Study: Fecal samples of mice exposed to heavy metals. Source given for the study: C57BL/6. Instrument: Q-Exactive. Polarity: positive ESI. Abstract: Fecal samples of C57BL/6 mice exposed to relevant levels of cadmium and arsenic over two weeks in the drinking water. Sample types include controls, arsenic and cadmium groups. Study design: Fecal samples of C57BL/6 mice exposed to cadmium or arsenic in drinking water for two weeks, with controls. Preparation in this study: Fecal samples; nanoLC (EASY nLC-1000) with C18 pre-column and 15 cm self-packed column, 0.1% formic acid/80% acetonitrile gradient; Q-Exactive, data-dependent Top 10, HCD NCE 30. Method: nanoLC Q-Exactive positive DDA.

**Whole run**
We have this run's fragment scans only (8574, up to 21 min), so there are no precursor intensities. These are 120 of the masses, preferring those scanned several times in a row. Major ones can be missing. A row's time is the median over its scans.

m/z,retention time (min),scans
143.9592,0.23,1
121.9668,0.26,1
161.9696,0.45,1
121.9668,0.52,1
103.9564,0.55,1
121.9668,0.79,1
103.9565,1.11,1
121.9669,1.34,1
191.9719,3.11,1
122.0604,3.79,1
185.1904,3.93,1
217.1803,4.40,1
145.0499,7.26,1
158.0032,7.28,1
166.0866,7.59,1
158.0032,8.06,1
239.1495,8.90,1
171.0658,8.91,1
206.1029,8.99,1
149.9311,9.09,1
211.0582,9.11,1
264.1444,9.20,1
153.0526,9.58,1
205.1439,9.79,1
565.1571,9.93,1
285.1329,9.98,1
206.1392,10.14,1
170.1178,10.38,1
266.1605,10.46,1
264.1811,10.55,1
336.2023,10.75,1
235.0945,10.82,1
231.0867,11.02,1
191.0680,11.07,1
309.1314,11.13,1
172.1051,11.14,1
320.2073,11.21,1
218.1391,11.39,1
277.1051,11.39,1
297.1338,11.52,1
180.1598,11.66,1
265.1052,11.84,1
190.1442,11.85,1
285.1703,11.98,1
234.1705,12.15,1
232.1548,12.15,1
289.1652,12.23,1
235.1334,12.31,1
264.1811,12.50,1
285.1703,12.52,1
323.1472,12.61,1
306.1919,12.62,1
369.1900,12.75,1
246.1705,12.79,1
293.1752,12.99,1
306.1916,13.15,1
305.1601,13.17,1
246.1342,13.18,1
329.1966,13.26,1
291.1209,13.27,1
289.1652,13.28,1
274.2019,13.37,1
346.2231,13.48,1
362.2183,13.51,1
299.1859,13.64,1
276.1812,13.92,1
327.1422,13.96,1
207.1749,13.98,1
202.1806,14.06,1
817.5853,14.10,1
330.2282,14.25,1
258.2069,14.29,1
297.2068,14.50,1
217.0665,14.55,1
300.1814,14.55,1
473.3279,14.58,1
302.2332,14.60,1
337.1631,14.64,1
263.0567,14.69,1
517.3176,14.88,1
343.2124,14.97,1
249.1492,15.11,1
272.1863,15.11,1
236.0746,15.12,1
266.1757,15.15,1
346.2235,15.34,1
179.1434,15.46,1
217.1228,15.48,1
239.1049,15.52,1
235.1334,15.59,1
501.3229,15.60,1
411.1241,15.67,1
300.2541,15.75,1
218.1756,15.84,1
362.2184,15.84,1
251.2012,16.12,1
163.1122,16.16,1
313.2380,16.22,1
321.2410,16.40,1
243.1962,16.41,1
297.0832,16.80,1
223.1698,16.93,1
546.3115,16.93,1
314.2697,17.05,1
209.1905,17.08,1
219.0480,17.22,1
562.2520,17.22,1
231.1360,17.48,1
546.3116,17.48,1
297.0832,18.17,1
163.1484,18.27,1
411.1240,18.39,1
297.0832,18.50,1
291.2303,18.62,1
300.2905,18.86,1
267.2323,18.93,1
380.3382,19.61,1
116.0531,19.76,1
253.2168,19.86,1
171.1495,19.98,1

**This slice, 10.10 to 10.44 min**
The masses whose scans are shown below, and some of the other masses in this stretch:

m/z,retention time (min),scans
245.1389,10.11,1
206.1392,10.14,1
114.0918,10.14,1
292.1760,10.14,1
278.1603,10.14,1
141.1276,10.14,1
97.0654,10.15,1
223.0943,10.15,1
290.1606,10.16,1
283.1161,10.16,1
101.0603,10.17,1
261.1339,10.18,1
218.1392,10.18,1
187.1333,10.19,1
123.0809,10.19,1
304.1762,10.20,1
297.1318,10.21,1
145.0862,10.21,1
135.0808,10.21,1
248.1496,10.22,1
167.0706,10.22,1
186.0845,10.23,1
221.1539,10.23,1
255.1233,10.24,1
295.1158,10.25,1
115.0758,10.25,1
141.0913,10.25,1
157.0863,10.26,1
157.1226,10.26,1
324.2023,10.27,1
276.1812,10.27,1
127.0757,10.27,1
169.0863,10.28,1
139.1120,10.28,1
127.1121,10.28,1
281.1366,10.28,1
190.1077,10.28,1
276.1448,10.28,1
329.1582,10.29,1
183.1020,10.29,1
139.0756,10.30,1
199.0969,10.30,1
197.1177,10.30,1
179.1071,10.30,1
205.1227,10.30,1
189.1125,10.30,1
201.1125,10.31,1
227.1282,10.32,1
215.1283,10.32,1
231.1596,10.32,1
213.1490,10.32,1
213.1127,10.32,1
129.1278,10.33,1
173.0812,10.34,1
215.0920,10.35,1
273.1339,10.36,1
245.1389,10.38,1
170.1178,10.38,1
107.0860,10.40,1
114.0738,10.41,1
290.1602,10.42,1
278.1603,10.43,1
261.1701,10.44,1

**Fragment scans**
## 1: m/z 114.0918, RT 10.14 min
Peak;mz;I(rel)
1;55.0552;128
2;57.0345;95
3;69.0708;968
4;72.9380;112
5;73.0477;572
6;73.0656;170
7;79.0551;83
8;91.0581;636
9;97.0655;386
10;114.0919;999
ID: The ion is C6H12NO+.
Annotated peaks: 114.0919: precursor; 97.0655: C6H9O+ (NH3 lost); 79.0551: C6H7+ (H2O + NH3 lost); 73.0656: C4H9O+ (C2H3N lost); 69.0708: C5H9+ (CH3NO lost); 57.0345: C3H5O+ (C3H7N lost); 55.0552: C4H7+ (C2H5NO lost)

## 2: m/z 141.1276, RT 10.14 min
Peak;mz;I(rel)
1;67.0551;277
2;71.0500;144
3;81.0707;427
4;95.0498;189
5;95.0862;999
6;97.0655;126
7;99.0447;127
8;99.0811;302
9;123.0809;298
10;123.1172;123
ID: C9H17O+; most likely C9H16O as [M+H]+. No structure assigned.
Annotated peaks: 123.1172: C9H15+ (H2O lost); 99.0811: C6H11O+ (C3H6 lost); 97.0655: C6H9O+ (C3H8 lost); 95.0862: C7H11+ (C2H6O lost); 81.0707: C6H9+ (C3H8O lost); 71.0500: C4H7O+ (C5H10 lost); 67.0551: C5H7+ (C4H10O lost)

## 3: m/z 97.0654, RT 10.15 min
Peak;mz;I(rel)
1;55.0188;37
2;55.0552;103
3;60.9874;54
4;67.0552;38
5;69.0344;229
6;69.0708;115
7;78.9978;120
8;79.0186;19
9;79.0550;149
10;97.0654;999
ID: The ion is C6H9O+. May be an in-source fragment.
Annotated peaks: 97.0654: precursor; 79.0550: C6H7+ (H2O lost); 69.0708: C5H9+ (CO lost); 69.0344: C4H5O+ (C2H4 lost); 67.0552: C5H7+ (CH2O lost); 55.0552: C4H7+ (C2H2O lost); 55.0188: C3H3O+ (C3H6 lost)

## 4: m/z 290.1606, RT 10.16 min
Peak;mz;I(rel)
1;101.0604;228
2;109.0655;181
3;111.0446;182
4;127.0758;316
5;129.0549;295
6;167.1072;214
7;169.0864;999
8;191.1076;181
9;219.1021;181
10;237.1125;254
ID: C13H24NO6+; most likely C13H20O6 as [M+NH4]+. No structure assigned.
Ranked candidates for C13H20O6 [M+NH4]+: 6,8-dioxotridecanedioic acid, O=C(O)CCCCC(=O)CC(=O)CCCCC(=O)O, p=0.19; none of these, p=0.81
Annotated peaks: 237.1125: C13H17O4+ (2 H2O + NH3 lost); 219.1021: C13H15O3+; 191.1076: C12H15O2+; 169.0864: C9H13O3+; 167.1072: C10H15O2+; 129.0549: C6H9O3+; 127.0758: C7H11O2+; 111.0446: C6H7O2+; 109.0655: C7H9O+; 101.0604: C5H9O2+

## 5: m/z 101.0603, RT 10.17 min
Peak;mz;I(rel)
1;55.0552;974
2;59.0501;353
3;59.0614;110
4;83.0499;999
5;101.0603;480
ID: The ion is C5H9O2+.
Annotated peaks: 101.0603: precursor; 83.0499: C5H7O+ (H2O lost); 59.0501: C3H7O+ (C2H2O lost); 55.0552: C4H7+ (CH2O2 lost)

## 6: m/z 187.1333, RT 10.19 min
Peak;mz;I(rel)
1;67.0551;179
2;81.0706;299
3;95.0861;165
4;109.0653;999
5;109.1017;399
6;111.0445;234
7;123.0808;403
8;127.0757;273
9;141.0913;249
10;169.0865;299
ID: C10H19O3+; most likely C10H18O3 as [M+H]+. No structure assigned.
Annotated peaks: 141.0913: C8H13O2+ (C2H6O lost); 127.0757: C7H11O2+ (C3H8O lost); 123.0808: C8H11O+; 109.1017: C8H13+ (C2H6O3 lost); 109.0653: C7H9O+; 95.0861: C7H11+ (C3H8O3 lost); 81.0706: C6H9+; 67.0551: C5H7+

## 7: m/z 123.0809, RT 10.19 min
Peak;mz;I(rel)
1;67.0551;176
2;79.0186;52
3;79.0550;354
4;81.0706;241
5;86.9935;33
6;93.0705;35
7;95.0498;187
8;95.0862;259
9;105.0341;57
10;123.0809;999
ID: The ion is C8H11O+.
Annotated peaks: 123.0809: precursor; 95.0862: C7H11+ (CO lost); 95.0498: C6H7O+ (C2H4 lost); 93.0705: C7H9+ (CH2O lost); 81.0706: C6H9+ (C2H2O lost); 79.0550: C6H7+ (C2H4O lost); 79.0186: C5H3O+ (C3H8 lost); 67.0551: C5H7+ (C3H4O lost)

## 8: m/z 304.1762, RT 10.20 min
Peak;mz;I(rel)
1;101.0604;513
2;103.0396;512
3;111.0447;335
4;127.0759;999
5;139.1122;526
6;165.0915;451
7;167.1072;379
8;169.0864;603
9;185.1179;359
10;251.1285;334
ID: C14H26NO6+; most likely C14H22O6 as [M+NH4]+. No structure assigned.
Annotated peaks: 251.1285: C14H19O4+ (2 H2O + NH3 lost); 185.1179: C10H17O3+; 169.0864: C9H13O3+; 167.1072: C10H15O2+; 165.0915: C10H13O2+; 139.1122: C9H15O+; 127.0759: C7H11O2+; 111.0447: C6H7O2+; 103.0396: C4H7O3+; 101.0604: C5H9O2+

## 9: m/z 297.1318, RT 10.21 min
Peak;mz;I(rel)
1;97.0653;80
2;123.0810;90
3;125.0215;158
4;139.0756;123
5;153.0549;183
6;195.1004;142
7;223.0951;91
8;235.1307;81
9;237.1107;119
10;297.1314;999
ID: C13H22NaO6+; most likely C13H22O6 as [M+Na]+. No structure assigned.
Annotated peaks: 297.1314: precursor; 237.1107: C11H18NaO4+ (C2H4O2 lost); 235.1307: C12H20NaO3+ (CH2O3 lost); 223.0951: C10H16NaO4+ (C3H6O2 lost); 195.1004: C9H16NaO3+; 153.0549: C8H9O3+; 139.0756: C8H11O2+; 125.0215: C4H6NaO3+; 123.0810: C8H11O+; 97.0653: C6H9O+

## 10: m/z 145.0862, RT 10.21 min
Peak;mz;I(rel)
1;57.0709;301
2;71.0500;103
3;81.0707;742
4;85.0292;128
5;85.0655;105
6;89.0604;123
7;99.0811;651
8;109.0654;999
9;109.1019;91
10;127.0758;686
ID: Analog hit: adipic acid | O=C(O)CCCCC(=O)O | [M+H]+ | delta -1.9793 | +CH2 -O. Ion C7H13O3+, neutral C7H12O3. The scaffold is a hypothesis.
Annotated peaks: 127.0758: C7H11O2+ (H2O lost); 109.0654: C7H9O+ (2 H2O lost); 99.0811: C6H11O+ (CH2O2 lost); 85.0292: C4H5O2+ (C3H8O lost); 81.0707: C6H9+ (CH2O2 + H2O lost); 57.0709: C4H9+ (C3H4O3 lost)

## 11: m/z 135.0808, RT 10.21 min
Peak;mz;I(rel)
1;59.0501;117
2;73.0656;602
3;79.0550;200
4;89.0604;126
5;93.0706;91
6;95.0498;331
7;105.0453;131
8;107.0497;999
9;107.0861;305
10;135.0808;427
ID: The ion is C9H11O+.
Annotated peaks: 135.0808: precursor; 107.0861: C8H11+ (CO lost); 107.0497: C7H7O+ (C2H4 lost); 95.0498: C6H7O+ (C3H4 lost); 93.0706: C7H9+ (C2H2O lost); 79.0550: C6H7+ (C3H4O lost); 59.0501: C3H7O+ (C6H4 lost)

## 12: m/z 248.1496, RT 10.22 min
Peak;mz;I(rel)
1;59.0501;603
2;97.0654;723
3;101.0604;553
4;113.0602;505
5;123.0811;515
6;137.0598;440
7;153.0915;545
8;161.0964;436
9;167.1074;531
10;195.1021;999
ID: C11H22NO5+; most likely C11H18O5 as [M+NH4]+. No structure assigned.
Annotated peaks: 195.1021: C11H15O3+ (2 H2O + NH3 lost); 167.1074: C10H15O2+; 153.0915: C9H13O2+; 137.0598: C8H9O2+; 123.0811: C8H11O+; 113.0602: C6H9O2+; 101.0604: C5H9O2+; 97.0654: C6H9O+; 59.0501: C3H7O+

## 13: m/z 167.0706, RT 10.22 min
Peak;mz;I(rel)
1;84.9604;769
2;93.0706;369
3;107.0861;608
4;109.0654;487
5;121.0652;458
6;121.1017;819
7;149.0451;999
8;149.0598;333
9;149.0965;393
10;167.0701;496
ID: C9H11O3+; most likely C9H10O3 as [M+H]+. No structure assigned.
Annotated peaks: 167.0701: precursor; 149.0598: C9H9O2+ (H2O lost); 121.0652: C8H9O+ (CH2O2 lost); 109.0654: C7H9O+ (C2H2O2 lost); 93.0706: C7H9+ (C2H2O3 lost)

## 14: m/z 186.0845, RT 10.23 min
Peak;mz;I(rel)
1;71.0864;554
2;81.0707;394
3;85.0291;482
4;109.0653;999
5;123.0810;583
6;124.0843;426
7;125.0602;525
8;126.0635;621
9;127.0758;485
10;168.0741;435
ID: Precursor loses H2O to 168.0741, C2H4O2 to 126.0635. No confident formula. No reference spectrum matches.

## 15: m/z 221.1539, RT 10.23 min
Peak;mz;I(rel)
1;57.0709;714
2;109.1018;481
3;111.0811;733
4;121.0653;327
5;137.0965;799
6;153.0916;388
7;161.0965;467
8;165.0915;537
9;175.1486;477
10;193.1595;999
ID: The ion is C14H21O2+.
Annotated peaks: 193.1595: C13H21O+ (CO lost); 175.1486: C13H19+ (CH2O2 lost); 165.0915: C10H13O2+ (C4H8 lost); 161.0965: C11H13O+ (C3H8O lost); 153.0916: C9H13O2+ (C5H8 lost); 137.0965: C9H13O+ (C5H8O lost); 121.0653: C8H9O+; 111.0811: C7H11O+; 109.1018: C8H13+; 57.0709: C4H9+

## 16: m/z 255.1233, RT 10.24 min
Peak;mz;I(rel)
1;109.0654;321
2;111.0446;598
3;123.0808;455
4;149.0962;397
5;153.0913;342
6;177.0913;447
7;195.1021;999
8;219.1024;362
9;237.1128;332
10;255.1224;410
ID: C13H19O5+; most likely C13H18O5 as [M+H]+. No structure assigned.
Annotated peaks: 255.1224: precursor; 237.1128: C13H17O4+ (H2O lost); 219.1024: C13H15O3+ (2 H2O lost); 195.1021: C11H15O3+ (C2H4O2 lost); 177.0913: C11H13O2+ (C2H6O3 lost); 153.0913: C9H13O2+; 149.0962: C10H13O+; 123.0808: C8H11O+; 111.0446: C6H7O2+; 109.0654: C7H9O+

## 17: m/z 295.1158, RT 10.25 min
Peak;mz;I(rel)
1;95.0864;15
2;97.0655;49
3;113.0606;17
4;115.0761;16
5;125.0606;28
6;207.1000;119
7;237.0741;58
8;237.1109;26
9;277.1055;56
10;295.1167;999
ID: Tentative composition C13H20NaO6+.
Annotated peaks: 295.1167: precursor; 277.1055: C13H18NaO5+ (H2O lost); 237.1109: C11H18NaO4+ (C2H2O2 lost); 237.0741: C10H14NaO5+ (C3H6O lost); 207.1000: C10H16NaO3+ (C3H4O3 lost); 125.0606: C7H9O2+; 115.0761: C6H11O2+; 113.0606: C6H9O2+; 97.0655: C6H9O+; 95.0864: C7H11+

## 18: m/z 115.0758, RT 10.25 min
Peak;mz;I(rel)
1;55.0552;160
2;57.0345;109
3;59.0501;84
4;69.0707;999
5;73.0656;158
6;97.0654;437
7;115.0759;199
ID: The ion is C6H11O2+.
Annotated peaks: 115.0759: precursor; 97.0654: C6H9O+ (H2O lost); 73.0656: C4H9O+ (C2H2O lost); 69.0707: C5H9+ (CH2O2 lost); 59.0501: C3H7O+ (C3H4O lost); 57.0345: C3H5O+ (C3H6O lost); 55.0552: C4H7+ (C2H4O2 lost)

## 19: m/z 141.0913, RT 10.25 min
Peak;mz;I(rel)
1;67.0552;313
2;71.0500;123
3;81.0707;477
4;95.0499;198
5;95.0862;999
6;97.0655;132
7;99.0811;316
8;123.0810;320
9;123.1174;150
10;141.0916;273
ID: The ion is C8H13O2+.
Annotated peaks: 141.0916: precursor; 123.0810: C8H11O+ (H2O lost); 99.0811: C6H11O+ (C2H2O lost); 97.0655: C6H9O+ (C2H4O lost); 95.0862: C7H11+ (CH2O2 lost); 95.0499: C6H7O+ (C2H6O lost); 81.0707: C6H9+ (C2H4O2 lost); 71.0500: C4H7O+ (C4H6O lost); 67.0552: C5H7+ (C3H6O2 lost)

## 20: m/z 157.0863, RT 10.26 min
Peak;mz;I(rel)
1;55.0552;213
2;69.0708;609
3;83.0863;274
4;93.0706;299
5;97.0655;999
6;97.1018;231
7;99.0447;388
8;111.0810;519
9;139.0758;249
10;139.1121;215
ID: The ion is C8H13O3+.
Annotated peaks: 139.0758: C8H11O2+ (H2O lost); 111.0810: C7H11O+ (CH2O2 lost); 99.0447: C5H7O2+ (C3H6O lost); 97.0655: C6H9O+ (C2H4O2 lost); 93.0706: C7H9+ (CH2O2 + H2O lost); 83.0863: C6H11+ (C2H2O3 lost); 69.0708: C5H9+ (C3H4O3 lost); 55.0552: C4H7+

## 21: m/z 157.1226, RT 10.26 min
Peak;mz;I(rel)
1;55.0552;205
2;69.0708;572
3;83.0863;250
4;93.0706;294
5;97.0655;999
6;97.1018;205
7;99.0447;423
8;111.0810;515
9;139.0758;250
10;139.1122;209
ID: The ion is C9H17O2+.
Annotated peaks: 139.1122: C9H15O+ (H2O lost); 111.0810: C7H11O+ (C2H6O lost); 99.0447: C5H7O2+ (C4H10 lost); 97.1018: C7H13+ (C2H4O2 lost); 97.0655: C6H9O+ (C3H8O lost); 93.0706: C7H9+; 83.0863: C6H11+ (C3H6O2 lost); 69.0708: C5H9+ (C4H8O2 lost); 55.0552: C4H7+

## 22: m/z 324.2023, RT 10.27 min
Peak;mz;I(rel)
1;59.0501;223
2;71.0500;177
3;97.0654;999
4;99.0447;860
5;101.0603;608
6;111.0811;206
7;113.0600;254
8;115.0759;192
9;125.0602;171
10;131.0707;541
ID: C14H30NO7+; most likely C14H26O7 as [M+NH4]+. No structure assigned.
Annotated peaks: 131.0707: C6H11O3+; 125.0602: C7H9O2+; 115.0759: C6H11O2+; 113.0600: C6H9O2+; 111.0811: C7H11O+; 101.0603: C5H9O2+; 99.0447: C5H7O2+; 97.0654: C6H9O+; 71.0500: C4H7O+; 59.0501: C3H7O+

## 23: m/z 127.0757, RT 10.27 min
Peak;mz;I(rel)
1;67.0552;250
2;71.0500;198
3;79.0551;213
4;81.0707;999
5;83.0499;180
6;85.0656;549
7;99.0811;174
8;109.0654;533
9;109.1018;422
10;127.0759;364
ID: The ion is C7H11O2+.
Annotated peaks: 127.0759: precursor; 109.0654: C7H9O+ (H2O lost); 99.0811: C6H11O+ (CO lost); 85.0656: C5H9O+ (C2H2O lost); 83.0499: C5H7O+ (C2H4O lost); 81.0707: C6H9+ (CH2O2 lost); 79.0551: C6H7+ (CH4O2 lost); 71.0500: C4H7O+ (C3H4O lost); 67.0552: C5H7+ (C2H4O2 lost)

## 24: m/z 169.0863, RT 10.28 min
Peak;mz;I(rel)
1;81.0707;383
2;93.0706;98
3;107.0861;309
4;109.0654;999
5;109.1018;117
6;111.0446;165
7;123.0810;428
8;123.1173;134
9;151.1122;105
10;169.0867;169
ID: The ion is C9H13O3+.
Annotated peaks: 169.0867: precursor; 123.0810: C8H11O+ (CH2O2 lost); 111.0446: C6H7O2+ (C3H6O lost); 109.0654: C7H9O+ (C2H4O2 lost); 107.0861: C8H11+ (CH2O3 lost); 93.0706: C7H9+ (C2H4O3 lost); 81.0707: C6H9+ (C3H4O3 lost)

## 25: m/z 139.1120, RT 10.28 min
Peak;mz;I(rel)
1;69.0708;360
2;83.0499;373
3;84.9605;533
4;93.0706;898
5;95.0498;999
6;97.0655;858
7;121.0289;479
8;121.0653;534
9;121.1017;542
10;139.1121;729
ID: The ion is C9H15O+.
Annotated peaks: 139.1121: precursor; 121.1017: C9H13+ (H2O lost); 97.0655: C6H9O+ (C3H6 lost); 95.0498: C6H7O+ (C3H8 lost); 93.0706: C7H9+ (C2H6O lost); 83.0499: C5H7O+ (C4H8 lost); 69.0708: C5H9+ (C4H6O lost)

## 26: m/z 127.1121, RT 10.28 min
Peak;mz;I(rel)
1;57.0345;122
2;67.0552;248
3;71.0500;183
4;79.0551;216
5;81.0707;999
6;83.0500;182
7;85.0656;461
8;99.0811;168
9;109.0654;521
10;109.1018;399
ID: C8H15O+; most likely C8H14O as [M+H]+. No structure assigned.
Annotated peaks: 109.1018: C8H13+ (H2O lost); 99.0811: C6H11O+ (C2H4 lost); 85.0656: C5H9O+ (C3H6 lost); 83.0500: C5H7O+ (C3H8 lost); 81.0707: C6H9+ (C2H6O lost); 79.0551: C6H7+; 71.0500: C4H7O+ (C4H8 lost); 67.0552: C5H7+ (C3H8O lost); 57.0345: C3H5O+ (C5H10 lost)

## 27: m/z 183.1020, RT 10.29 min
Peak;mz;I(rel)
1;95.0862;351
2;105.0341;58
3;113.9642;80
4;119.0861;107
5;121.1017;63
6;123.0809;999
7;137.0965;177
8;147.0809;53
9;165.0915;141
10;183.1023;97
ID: The ion is C10H15O3+.
Annotated peaks: 183.1023: precursor; 165.0915: C10H13O2+ (H2O lost); 147.0809: C10H11O+ (2 H2O lost); 137.0965: C9H13O+ (CH2O2 lost); 123.0809: C8H11O+ (C2H4O2 lost); 121.1017: C9H13+ (CH2O3 lost); 119.0861: C9H11+ (CH2O2 + H2O lost); 105.0341: C7H5O+; 95.0862: C7H11+ (C3H4O3 lost)

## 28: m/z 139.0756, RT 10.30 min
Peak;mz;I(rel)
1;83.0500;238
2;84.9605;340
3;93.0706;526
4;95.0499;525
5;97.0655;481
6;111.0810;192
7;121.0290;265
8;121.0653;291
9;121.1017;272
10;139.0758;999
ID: The ion is C8H11O2+.
Annotated peaks: 139.0758: precursor; 121.0653: C8H9O+ (H2O lost); 111.0810: C7H11O+ (CO lost); 97.0655: C6H9O+ (C2H2O lost); 95.0499: C6H7O+ (C2H4O lost); 93.0706: C7H9+ (CH2O2 lost); 83.0500: C5H7O+ (C3H4O lost)

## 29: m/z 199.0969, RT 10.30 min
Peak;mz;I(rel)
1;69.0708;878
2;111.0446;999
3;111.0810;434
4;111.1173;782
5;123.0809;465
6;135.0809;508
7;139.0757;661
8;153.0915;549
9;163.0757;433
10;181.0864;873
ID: The ion is C10H15O4+.
Annotated peaks: 181.0864: C10H13O3+ (H2O lost); 163.0757: C10H11O2+ (2 H2O lost); 153.0915: C9H13O2+ (CH2O2 lost); 139.0757: C8H11O2+ (C2H4O2 lost); 135.0809: C9H11O+ (CH2O2 + H2O lost); 123.0809: C8H11O+ (C2H4O3 lost); 111.1173: C8H15+ (C2O4 lost); 111.0810: C7H11O+ (C3H4O3 lost); 111.0446: C6H7O2+ (C4H8O2 lost); 69.0708: C5H9+

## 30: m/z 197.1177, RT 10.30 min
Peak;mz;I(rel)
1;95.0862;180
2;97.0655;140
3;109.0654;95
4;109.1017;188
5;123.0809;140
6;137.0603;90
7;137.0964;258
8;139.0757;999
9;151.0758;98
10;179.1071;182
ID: The ion is C11H17O3+.
Annotated peaks: 179.1071: C11H15O2+ (H2O lost); 151.0758: C9H11O2+ (C2H6O lost); 139.0757: C8H11O2+ (C3H6O lost); 137.0964: C9H13O+ (C2H4O2 lost); 137.0603: C8H9O2+ (C3H8O lost); 123.0809: C8H11O+ (C3H6O2 lost); 109.1017: C8H13+ (C3H4O3 lost); 109.0654: C7H9O+ (C4H8O2 lost); 97.0655: C6H9O+; 95.0862: C7H11+

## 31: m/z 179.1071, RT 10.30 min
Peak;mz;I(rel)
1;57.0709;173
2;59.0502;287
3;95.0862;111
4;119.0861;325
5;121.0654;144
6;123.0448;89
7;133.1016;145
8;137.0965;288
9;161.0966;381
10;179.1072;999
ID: The ion is C11H15O2+.
Annotated peaks: 179.1072: precursor; 161.0966: C11H13O+ (H2O lost); 137.0965: C9H13O+ (C2H2O lost); 133.1016: C10H13+ (CH2O2 lost); 123.0448: C7H7O2+ (C4H8 lost); 121.0654: C8H9O+ (C3H6O lost); 119.0861: C9H11+ (C2H4O2 lost); 95.0862: C7H11+ (C4H4O2 lost); 59.0502: C3H7O+; 57.0709: C4H9+

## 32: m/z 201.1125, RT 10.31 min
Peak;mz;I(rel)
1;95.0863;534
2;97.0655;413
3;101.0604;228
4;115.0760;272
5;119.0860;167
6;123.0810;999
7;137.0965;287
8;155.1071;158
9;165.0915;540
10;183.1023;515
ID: The ion is C10H17O4+.
Annotated peaks: 183.1023: C10H15O3+ (H2O lost); 165.0915: C10H13O2+ (2 H2O lost); 155.1071: C9H15O2+ (CH2O2 lost); 137.0965: C9H13O+ (CH2O2 + H2O lost); 123.0810: C8H11O+ (C2H6O3 lost); 119.0860: C9H11+; 115.0760: C6H11O2+ (C4H6O2 lost); 101.0604: C5H9O2+; 97.0655: C6H9O+; 95.0863: C7H11+

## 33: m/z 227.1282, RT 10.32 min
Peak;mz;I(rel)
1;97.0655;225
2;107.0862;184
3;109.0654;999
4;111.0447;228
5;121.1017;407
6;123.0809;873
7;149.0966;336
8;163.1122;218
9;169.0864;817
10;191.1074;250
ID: C12H19O4+; most likely C12H18O4 as [M+H]+. No structure assigned.
Annotated peaks: 191.1074: C12H15O2+ (2 H2O lost); 169.0864: C9H13O3+ (C3H6O lost); 163.1122: C11H15O+ (CH2O2 + H2O lost); 149.0966: C10H13O+ (C2H6O3 lost); 123.0809: C8H11O+; 121.1017: C9H13+; 111.0447: C6H7O2+; 109.0654: C7H9O+; 107.0862: C8H11+; 97.0655: C6H9O+

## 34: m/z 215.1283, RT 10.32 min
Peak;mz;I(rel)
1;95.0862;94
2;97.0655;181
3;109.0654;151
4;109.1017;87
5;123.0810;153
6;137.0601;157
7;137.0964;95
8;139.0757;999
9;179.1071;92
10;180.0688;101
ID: The ion is C11H19O4+. This ion alone may not settle the call.
Annotated peaks: 179.1071: C11H15O2+ (2 H2O lost); 139.0757: C8H11O2+ (C3H8O2 lost); 137.0964: C9H13O+ (C2H6O3 lost); 137.0601: C8H9O2+; 123.0810: C8H11O+ (C3H8O3 lost); 109.1017: C8H13+; 109.0654: C7H9O+; 97.0655: C6H9O+; 95.0862: C7H11+

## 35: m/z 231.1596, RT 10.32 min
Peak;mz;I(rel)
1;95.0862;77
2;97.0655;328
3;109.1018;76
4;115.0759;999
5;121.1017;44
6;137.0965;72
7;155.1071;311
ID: C12H23O4+; most likely C12H22O4 as [M+H]+. No structure assigned.
Annotated peaks: 155.1071: C9H15O2+ (C3H8O2 lost); 137.0965: C9H13O+; 121.1017: C9H13+; 115.0759: C6H11O2+; 109.1018: C8H13+; 97.0655: C6H9O+; 95.0862: C7H11+

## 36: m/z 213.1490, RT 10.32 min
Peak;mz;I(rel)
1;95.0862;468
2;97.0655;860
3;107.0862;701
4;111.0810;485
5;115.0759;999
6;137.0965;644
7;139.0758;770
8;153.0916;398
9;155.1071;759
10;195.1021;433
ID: C12H21O3+; most likely C12H20O3 as [M+H]+. No structure assigned.
Annotated peaks: 155.1071: C9H15O2+ (C3H6O lost); 153.0916: C9H13O2+ (C3H8O lost); 139.0758: C8H11O2+ (C4H10O lost); 137.0965: C9H13O+ (C3H8O2 lost); 115.0759: C6H11O2+ (C6H10O lost); 111.0810: C7H11O+; 107.0862: C8H11+; 97.0655: C6H9O+; 95.0862: C7H11+

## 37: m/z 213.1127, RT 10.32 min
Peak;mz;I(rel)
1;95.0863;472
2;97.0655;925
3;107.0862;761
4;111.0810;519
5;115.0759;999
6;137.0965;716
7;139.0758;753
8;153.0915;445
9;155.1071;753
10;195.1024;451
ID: The ion is C11H17O4+.
Annotated peaks: 195.1024: C11H15O3+ (H2O lost); 155.1071: C9H15O2+ (C2H2O2 lost); 153.0915: C9H13O2+ (C2H4O2 lost); 139.0758: C8H11O2+ (C3H6O2 lost); 137.0965: C9H13O+ (C2H4O3 lost); 115.0759: C6H11O2+ (C5H6O2 lost); 111.0810: C7H11O+; 107.0862: C8H11+; 97.0655: C6H9O+; 95.0863: C7H11+

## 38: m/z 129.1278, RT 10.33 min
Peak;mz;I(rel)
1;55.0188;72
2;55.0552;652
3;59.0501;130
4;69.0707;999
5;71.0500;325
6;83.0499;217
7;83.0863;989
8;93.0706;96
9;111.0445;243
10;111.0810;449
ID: C8H17O+; most likely C8H16O as [M+H]+. No structure assigned.
Ranked candidates for C8H16O [M+H]+: 1-Octen-3-ol, C=CC(O)CCCCC, p=0.11; 3,4-dimethylhexanal, CCC(C)C(C)CC=O, p=0.03; none of these, p=0.86
Annotated peaks: 83.0863: C6H11+ (C2H6O lost); 71.0500: C4H7O+ (C4H10 lost); 69.0707: C5H9+ (C3H8O lost); 59.0501: C3H7O+ (C5H10 lost); 55.0552: C4H7+ (C4H10O lost)

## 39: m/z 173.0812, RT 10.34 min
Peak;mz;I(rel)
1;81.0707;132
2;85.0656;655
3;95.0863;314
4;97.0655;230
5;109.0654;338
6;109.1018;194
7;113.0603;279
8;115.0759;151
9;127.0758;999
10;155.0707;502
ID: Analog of 2-((1S)-1-Hydroxypentyl)-4-methoxy-2,3-dihydropyran-6-one (CCCCC(O)C1CC(OC)=CC(=O)O1); mass difference -42.0470, -C3H6. That gives C8H12O4 ([M+H]+). The formula is firmer than the structure.
Annotated peaks: 155.0707: C8H11O3+ (H2O lost); 127.0758: C7H11O2+ (CH2O2 lost); 113.0603: C6H9O2+ (C2H4O2 lost); 109.0654: C7H9O+ (CH2O2 + H2O lost); 97.0655: C6H9O+ (C2H4O3 lost); 95.0863: C7H11+ (CH2O4 lost); 85.0656: C5H9O+ (C3H4O3 lost); 81.0707: C6H9+ (C2H4O4 lost)

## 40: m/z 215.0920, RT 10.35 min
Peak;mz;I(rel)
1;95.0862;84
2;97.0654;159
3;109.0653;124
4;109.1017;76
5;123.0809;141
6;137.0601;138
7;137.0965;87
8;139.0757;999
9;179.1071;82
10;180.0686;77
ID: The ion is C10H15O5+.
Annotated peaks: 139.0757: C8H11O2+ (C2H4O3 lost); 137.0965: C9H13O+ (CH2O4 lost); 137.0601: C8H9O2+ (C2H6O3 lost); 123.0809: C8H11O+ (C2H4O4 lost); 109.1017: C8H13+; 109.0653: C7H9O+; 97.0654: C6H9O+; 95.0862: C7H11+

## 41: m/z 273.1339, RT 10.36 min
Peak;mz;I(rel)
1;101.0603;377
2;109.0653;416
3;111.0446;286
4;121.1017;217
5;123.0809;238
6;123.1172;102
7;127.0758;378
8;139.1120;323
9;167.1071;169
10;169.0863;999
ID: C13H21O6+; most likely C13H20O6 as [M+H]+. No structure assigned.
Annotated peaks: 169.0863: C9H13O3+; 167.1071: C10H15O2+; 139.1120: C9H15O+; 127.0758: C7H11O2+; 123.1172: C9H15+; 123.0809: C8H11O+; 121.1017: C9H13+; 111.0446: C6H7O2+; 109.0653: C7H9O+; 101.0603: C5H9O2+

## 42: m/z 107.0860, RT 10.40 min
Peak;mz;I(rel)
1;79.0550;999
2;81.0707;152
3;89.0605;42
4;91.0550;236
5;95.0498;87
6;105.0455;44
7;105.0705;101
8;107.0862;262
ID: Tentative composition C8H11+.
Annotated peaks: 107.0862: precursor; 91.0550: C7H7+ (CH4 lost); 81.0707: C6H9+ (C2H2 lost); 79.0550: C6H7+ (C2H4 lost)

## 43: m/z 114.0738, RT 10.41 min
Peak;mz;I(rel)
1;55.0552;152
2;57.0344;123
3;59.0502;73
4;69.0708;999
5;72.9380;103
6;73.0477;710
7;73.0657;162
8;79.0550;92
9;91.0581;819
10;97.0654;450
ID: No confident formula. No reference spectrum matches.

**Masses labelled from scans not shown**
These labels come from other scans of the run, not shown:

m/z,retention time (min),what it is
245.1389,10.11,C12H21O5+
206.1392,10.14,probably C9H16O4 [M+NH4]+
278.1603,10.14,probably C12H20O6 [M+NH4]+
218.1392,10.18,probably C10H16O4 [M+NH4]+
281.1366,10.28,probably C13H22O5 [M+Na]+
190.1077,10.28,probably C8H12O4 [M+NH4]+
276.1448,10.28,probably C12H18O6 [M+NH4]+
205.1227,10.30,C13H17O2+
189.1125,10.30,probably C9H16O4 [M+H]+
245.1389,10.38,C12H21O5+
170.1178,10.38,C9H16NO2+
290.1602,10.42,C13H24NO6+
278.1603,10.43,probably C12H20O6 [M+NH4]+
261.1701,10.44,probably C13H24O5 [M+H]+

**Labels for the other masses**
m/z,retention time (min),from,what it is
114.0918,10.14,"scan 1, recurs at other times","C6H12NO+ (perhaps background, or a peak's tail)"
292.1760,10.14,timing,probably [M+NH4]+ of the molecule that gives 297.1318 (C13H22O6)
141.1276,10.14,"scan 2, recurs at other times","probably C9H16O [M+H]+ (perhaps background, or a peak's tail)"
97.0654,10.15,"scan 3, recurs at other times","C6H9O+ (perhaps background, or a peak's tail)"
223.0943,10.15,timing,probably [M+Na]+ of the molecule that gives 218.1392 (C10H16O4)
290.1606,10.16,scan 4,probably C13H20O6 [M+NH4]+
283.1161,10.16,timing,probably [M+Na]+ of the molecule that gives 278.1603 (C12H20O6)
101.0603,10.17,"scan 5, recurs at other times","C5H9O2+ (perhaps background, or a peak's tail)"
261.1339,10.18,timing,probably [M+H]+ of the molecule that gives 278.1603 (C12H20O6)
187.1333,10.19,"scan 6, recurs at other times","probably C10H18O3 [M+H]+ (perhaps background, or a peak's tail)"
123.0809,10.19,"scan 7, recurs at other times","C8H11O+ (perhaps background, or a peak's tail)"
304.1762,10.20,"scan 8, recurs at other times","probably C14H22O6 [M+NH4]+ (perhaps background, or a peak's tail)"
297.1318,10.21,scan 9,probably C13H22O6 [M+Na]+
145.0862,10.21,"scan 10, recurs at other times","probably C7H12O3 [M+H]+ (perhaps background, or a peak's tail)"
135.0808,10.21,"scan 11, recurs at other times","C9H11O+ (perhaps background, or a peak's tail)"
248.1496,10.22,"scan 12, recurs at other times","probably C11H18O5 [M+NH4]+ (perhaps background, or a peak's tail)"
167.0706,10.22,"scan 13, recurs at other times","probably C9H10O3 [M+H]+ (perhaps background, or a peak's tail)"
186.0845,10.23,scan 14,no label
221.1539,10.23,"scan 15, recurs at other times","C14H21O2+ (perhaps background, or a peak's tail)"
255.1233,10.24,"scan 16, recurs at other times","probably C13H18O5 [M+H]+ (perhaps background, or a peak's tail)"
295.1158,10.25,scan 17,tentatively C13H20NaO6+
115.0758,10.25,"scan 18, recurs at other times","C6H11O2+ (perhaps background, or a peak's tail)"
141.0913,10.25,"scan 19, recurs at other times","C8H13O2+ (perhaps background, or a peak's tail)"
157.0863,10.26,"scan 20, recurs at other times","C8H13O3+ (perhaps background, or a peak's tail)"
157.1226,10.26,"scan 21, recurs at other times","C9H17O2+ (perhaps background, or a peak's tail)"
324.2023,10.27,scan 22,probably C14H26O7 [M+NH4]+
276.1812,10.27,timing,probably [M+NH4]+ of the molecule that gives 281.1366 (C13H22O5)
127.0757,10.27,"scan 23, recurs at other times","C7H11O2+ (perhaps background, or a peak's tail)"
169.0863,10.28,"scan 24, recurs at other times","C9H13O3+ (perhaps background, or a peak's tail)"
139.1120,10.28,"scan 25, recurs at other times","C9H15O+ (perhaps background, or a peak's tail)"
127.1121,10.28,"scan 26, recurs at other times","probably C8H14O [M+H]+ (perhaps background, or a peak's tail)"
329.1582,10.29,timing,probably [M+Na]+ of the molecule that gives 324.2023 (C14H26O7)
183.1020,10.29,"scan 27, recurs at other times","C10H15O3+ (perhaps background, or a peak's tail)"
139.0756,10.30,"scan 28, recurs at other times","C8H11O2+ (perhaps background, or a peak's tail)"
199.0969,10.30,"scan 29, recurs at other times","C10H15O4+ (perhaps background, or a peak's tail)"
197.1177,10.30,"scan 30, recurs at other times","C11H17O3+ (perhaps background, or a peak's tail)"
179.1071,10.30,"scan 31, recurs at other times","C11H15O2+ (perhaps background, or a peak's tail)"
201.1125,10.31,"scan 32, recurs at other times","C10H17O4+ (perhaps background, or a peak's tail)"
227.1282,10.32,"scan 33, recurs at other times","probably C12H18O4 [M+H]+ (perhaps background, or a peak's tail)"
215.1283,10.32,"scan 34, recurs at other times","probably C11H19O4+ (perhaps background, or a peak's tail)"
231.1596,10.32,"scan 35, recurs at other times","probably C12H22O4 [M+H]+ (perhaps background, or a peak's tail)"
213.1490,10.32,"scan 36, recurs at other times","probably C12H20O3 [M+H]+ (perhaps background, or a peak's tail)"
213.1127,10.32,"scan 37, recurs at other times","C11H17O4+ (perhaps background, or a peak's tail)"
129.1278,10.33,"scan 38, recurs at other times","probably C8H16O [M+H]+ (perhaps background, or a peak's tail)"
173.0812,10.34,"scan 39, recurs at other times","probably C8H12O4 [M+H]+ (perhaps background, or a peak's tail)"
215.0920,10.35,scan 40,C10H15O5+
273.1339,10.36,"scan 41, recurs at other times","probably C13H20O6 [M+H]+ (perhaps background, or a peak's tail)"
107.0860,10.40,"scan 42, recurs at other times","tentatively C8H11+ (perhaps background, or a peak's tail)"
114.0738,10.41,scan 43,no label

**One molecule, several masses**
- At 10.14 min, 3 masses probably come from one molecule, C12H20O6: 278.1603 [M+NH4]+, 261.1339 [M+H]+ and 283.1161 [M+Na]+.
- At 10.18 min, 2 masses probably come from one molecule, C10H16O4: 218.1392 [M+NH4]+ and 223.0943 [M+Na]+.
- At 10.21 min, 2 masses probably come from one molecule, C13H22O6: 297.1318 [M+Na]+ and 292.1760 [M+NH4]+.
- At 10.27 min, 2 masses probably come from one molecule, C14H26O7: 324.2023 [M+NH4]+ and 329.1582 [M+Na]+.
- At 10.28 min, 2 masses probably come from one molecule, C13H22O5: 281.1366 [M+Na]+ and 276.1812 [M+NH4]+.